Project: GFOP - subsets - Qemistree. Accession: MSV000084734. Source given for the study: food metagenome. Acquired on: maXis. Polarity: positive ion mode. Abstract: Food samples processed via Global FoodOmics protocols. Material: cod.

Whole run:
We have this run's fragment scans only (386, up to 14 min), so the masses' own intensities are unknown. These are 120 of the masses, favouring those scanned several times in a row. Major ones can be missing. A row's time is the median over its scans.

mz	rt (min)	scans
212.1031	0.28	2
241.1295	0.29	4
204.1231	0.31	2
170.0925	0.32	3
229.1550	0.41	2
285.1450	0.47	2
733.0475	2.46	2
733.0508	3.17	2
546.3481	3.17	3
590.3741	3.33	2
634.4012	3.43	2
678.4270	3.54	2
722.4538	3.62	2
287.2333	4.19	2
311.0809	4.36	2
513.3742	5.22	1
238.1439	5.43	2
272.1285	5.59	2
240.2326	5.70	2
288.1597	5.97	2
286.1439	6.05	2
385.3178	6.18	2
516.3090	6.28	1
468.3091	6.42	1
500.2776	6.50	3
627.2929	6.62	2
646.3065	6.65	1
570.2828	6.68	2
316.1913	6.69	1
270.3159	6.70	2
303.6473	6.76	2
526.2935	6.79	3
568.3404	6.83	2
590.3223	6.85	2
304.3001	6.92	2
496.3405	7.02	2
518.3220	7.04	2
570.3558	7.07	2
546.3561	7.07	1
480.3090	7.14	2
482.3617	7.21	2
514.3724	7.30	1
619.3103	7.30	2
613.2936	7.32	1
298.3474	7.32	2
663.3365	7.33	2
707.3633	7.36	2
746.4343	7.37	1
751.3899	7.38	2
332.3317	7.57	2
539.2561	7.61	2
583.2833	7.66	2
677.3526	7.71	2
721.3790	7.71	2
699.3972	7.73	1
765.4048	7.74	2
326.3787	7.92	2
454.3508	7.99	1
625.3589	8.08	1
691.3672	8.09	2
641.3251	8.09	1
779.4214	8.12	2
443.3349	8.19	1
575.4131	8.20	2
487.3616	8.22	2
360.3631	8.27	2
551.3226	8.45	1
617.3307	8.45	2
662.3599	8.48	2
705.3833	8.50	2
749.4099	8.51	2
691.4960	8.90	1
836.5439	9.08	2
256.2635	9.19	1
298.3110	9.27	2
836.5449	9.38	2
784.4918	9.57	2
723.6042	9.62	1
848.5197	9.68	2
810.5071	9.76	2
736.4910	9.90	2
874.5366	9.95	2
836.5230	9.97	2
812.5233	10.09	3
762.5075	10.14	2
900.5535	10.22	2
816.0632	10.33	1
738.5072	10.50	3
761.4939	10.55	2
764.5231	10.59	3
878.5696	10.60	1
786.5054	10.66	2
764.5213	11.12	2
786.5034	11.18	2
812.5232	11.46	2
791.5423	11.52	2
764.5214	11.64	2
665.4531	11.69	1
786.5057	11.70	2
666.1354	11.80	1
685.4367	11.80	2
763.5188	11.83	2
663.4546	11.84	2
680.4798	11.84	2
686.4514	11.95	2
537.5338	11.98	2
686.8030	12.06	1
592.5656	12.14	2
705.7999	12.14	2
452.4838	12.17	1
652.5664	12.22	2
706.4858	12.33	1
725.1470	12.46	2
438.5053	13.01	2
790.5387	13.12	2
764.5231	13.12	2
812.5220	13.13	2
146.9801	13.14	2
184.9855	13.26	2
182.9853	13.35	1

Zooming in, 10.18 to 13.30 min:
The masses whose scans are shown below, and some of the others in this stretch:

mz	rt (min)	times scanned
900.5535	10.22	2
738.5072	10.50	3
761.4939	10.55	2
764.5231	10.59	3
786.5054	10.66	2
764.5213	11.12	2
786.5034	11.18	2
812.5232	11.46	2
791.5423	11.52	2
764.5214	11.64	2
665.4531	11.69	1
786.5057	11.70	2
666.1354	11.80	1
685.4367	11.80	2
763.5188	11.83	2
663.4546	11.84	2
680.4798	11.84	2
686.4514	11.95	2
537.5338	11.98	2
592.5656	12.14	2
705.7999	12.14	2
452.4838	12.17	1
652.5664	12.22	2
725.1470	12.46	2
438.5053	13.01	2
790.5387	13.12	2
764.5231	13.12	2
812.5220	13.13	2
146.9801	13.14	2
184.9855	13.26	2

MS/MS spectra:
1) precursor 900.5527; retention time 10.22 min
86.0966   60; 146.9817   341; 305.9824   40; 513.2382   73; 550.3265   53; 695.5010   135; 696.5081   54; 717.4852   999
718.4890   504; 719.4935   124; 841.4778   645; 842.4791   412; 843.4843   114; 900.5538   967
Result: Probably PC 44:12, C52H80NO8P, as [M+Na]+.
Peak formulas, by exact mass:
86.0966 = C5H12N+
146.9817 = C2H5NaO4P+
513.2382 = C27H39NaO6P+
550.3265 = C28H50NNaO6P+
696.5081 = C41H72NNaO4P+
841.4778 = C49H71NaO8P+
900.5538 = precursor

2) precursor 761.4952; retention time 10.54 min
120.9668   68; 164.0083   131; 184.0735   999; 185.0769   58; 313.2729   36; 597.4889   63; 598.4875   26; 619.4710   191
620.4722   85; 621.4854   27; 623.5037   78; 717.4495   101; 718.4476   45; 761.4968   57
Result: Tentative composition C43H71NO8P+. The selected precursor is its M+1 isotope peak.

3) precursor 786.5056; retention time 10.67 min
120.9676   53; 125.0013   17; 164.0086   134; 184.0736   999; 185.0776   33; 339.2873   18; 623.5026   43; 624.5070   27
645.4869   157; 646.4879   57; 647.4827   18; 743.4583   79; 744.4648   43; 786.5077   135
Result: Tentative composition C43H74NNaO8P+. Class: Glycerophospholipids.
Peak formulas, by exact mass:
164.0086 = C2H8NNaO4P+
786.5077 = precursor

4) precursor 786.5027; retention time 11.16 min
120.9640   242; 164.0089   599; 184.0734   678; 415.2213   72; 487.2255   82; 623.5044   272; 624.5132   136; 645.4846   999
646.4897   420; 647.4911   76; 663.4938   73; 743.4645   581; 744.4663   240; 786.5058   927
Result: Composition C43H74NNaO8P+; not identified further. Class: Glycerophospholipids.
Peak formulas, by exact mass:
164.0089 = C2H8NNaO4P+
415.2213 = C19H37NaO6P+
623.5044 = C41H67O4+
743.4645 = C41H69NaO8P+
786.5058 = precursor

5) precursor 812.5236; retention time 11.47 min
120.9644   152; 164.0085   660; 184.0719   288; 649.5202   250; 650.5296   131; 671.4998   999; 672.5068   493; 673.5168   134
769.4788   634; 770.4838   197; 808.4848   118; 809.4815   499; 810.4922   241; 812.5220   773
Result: Composition C45H76NNaO8P+; not identified further.

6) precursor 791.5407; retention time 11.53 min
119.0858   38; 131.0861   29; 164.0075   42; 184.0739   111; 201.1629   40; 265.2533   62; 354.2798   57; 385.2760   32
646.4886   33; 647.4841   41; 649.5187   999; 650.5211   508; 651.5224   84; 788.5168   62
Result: Composition C45H77NO8P+; not identified further. Class: Glycerophospholipids. The selected precursor is its M+1 isotope peak.

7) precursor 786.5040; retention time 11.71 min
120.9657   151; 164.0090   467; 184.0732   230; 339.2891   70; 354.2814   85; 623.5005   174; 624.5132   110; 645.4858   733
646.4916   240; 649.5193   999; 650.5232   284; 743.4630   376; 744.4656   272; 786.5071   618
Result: Tentative composition C43H74NNaO8P+. Class: Glycerophospholipids.
Peak formulas, by exact mass:
164.0090 = C2H8NNaO4P+
339.2891 = C21H39O3+
645.4858 = C41H66NaO4+
743.4630 = C41H69NaO8P+
786.5071 = precursor

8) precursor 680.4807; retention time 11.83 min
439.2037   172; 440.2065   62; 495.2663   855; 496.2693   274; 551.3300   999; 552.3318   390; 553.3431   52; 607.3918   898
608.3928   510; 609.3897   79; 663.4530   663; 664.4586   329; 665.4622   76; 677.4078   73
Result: [M+NH4]+ of C42H63O4P, probably Tris(2,4-di-tert-butylphenyl)phosphate, CC(C)(C)c1ccc(OP(=O)(Oc2ccc(C(C)(C)C)cc2C(C)(C)C)Oc2ccc(C(C)(C)C)cc2C(C)(C)C)c(C(C)(C)C)c1. Class: Organic phosphoric acids and derivatives.
Structure candidates for C42H63O4P [M+NH4]+, most likely first:
0.80 Tris(2,4-di-tert-butylphenyl)phosphate, CC(C)(C)c1ccc(OP(=O)(Oc2ccc(C(C)(C)C)cc2C(C)(C)C)Oc2ccc(C(C)(C)C)cc2C(C)(C)C)c(C(C)(C)C)c1
0.20 not listed
Peak formulas, by exact mass:
439.2037 = C26H32O4P+
495.2663 = C30H40O4P+
551.3300 = C34H48O4P+
553.3431 = C34H50O4P+
607.3918 = C38H56O4P+
663.4530 = C42H64O4P+

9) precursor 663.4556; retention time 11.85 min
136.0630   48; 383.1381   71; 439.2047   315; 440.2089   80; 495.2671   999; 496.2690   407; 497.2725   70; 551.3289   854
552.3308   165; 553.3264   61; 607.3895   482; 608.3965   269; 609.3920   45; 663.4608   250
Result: Appears at about the same time as scan 8, and the two masses fit one molecule, C42H63O4P, as [M+NH4]+ there and [M+H]+ here. [M+H]+, C42H63O4P, c1(C(C)(C)C)cc(C(C)(C)C)ccc1OP(=O)(Oc1ccc(C(C)(C)C)cc1C(C)(C)C)Oc1ccc(C(C)(C)C)cc1C(C)(C)C, Tris(2,4-di-tert-butylphenyl)phosphate [level 2] Isomers are not excluded. Belongs to Organic phosphoric acids and derivatives.
Peak formulas, by exact mass:
439.2047 = C26H32O4P+
495.2671 = C30H40O4P+
551.3289 = C34H48O4P+
607.3895 = C38H56O4P+
663.4608 = precursor

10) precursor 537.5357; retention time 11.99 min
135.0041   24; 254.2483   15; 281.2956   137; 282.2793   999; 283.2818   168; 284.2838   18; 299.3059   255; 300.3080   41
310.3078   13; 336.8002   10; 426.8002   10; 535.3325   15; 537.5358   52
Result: [M+H]+ of C34H68N2O2; a weak lead is N-[2-(hexadecanoylamino)ethyl]hexadecanamide, CCCCCCCCCCCCCCCC(=O)NCCNC(=O)CCCCCCCCCCCCCCC or something close to it. Class: Fatty Acyls.
Peak formulas, by exact mass:
281.2956 = C18H37N2+
282.2793 = C18H36NO+
299.3059 = C18H39N2O+
537.5358 = precursor

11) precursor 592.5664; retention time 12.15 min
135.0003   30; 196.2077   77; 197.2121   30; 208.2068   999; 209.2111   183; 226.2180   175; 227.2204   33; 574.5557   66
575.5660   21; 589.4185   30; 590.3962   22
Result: Tentatively the lipid Cer 38:2;O2 (C38H73NO3, [M+H]+). A better scan would help confirm this.
Peak formulas, by exact mass:
208.2068 = C14H26N+
574.5557 = C38H72NO2+

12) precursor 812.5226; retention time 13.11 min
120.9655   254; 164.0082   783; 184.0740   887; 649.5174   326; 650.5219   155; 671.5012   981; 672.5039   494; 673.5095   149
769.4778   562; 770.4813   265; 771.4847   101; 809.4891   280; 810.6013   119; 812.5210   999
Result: Tentative composition C45H76NNaO8P+. Class: Glycerophospholipids.
Peak formulas, by exact mass:
164.0082 = C2H8NNaO4P+
671.5012 = C43H68NaO4+
769.4778 = C43H71NaO8P+
812.5210 = precursor

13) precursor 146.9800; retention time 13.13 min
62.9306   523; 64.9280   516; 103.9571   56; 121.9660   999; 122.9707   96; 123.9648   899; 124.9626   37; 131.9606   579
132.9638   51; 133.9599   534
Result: Reads as inorganic or metal-containing ion.

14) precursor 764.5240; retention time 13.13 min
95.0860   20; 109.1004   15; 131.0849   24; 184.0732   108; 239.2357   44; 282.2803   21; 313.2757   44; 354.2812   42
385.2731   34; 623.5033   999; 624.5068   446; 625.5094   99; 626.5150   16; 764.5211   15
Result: Composition C43H75NO8P+; not identified further. Class: Glycerophospholipids. A better scan would help confirm this.
Peak formulas, by exact mass:
184.0732 = C5H15NO4P+
623.5033 = C41H67O4+
764.5211 = precursor

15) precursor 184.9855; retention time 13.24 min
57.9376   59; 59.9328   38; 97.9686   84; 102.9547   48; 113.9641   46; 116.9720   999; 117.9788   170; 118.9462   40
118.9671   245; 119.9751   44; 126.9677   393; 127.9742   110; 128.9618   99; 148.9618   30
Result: Reads as inorganic or metal-containing ion.

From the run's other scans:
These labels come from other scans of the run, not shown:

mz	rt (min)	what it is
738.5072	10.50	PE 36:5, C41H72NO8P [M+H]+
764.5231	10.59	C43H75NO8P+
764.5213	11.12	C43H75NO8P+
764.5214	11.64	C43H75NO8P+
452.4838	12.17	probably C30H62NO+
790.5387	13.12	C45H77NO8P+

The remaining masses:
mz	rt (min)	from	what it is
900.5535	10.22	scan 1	likely PC 44:12, C52H80NO8P [M+Na]+
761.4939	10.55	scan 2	perhaps an isotope peak of C43H71NO8P+
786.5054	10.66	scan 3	tentatively C43H74NNaO8P+
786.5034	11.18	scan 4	C43H74NNaO8P+
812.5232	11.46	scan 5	probably C45H76NNaO8P+
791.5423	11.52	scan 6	perhaps an isotope peak of C45H77NO8P+
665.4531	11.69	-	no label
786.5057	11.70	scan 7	tentatively C43H74NNaO8P+
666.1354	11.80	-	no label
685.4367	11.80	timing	probably [M+Na]+ of the molecule that gives 663.4546 (putatively Tris(2,4-di-tert-butylphenyl)phosphate), usually a lab contaminant
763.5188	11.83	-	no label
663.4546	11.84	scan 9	putatively Tris(2,4-di-tert-butylphenyl)phosphate, C42H63O4P [M+H]+, usually a lab contaminant
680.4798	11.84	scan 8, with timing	probably [M+NH4]+ of the molecule that gives 663.4546 (putatively Tris(2,4-di-tert-butylphenyl)phosphate), usually a lab contaminant
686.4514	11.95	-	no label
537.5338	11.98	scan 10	tentatively N-[2-(hexadecanoylamino)ethyl]hexadecanamide or an isomer, C34H68N2O2 [M+H]+, usually a lab contaminant
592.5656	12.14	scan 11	tentatively Cer 38:2;O2, C38H73NO3 [M+H]+
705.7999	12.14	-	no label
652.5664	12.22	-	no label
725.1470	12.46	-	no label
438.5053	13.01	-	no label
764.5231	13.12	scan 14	probably C43H75NO8P+
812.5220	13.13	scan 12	tentatively C45H76NNaO8P+
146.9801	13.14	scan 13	probably an inorganic or metal-containing ion
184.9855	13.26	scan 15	probably an inorganic or metal-containing ion

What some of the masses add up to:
- At 11.84 min, 3 masses probably come from one molecule, putatively Tris(2,4-di-tert-butylphenyl)phosphate (C42H63O4P), usually a lab contaminant: 663.4546 [M+H]+, 685.4367 [M+Na]+ and 680.4798 [M+NH4]+.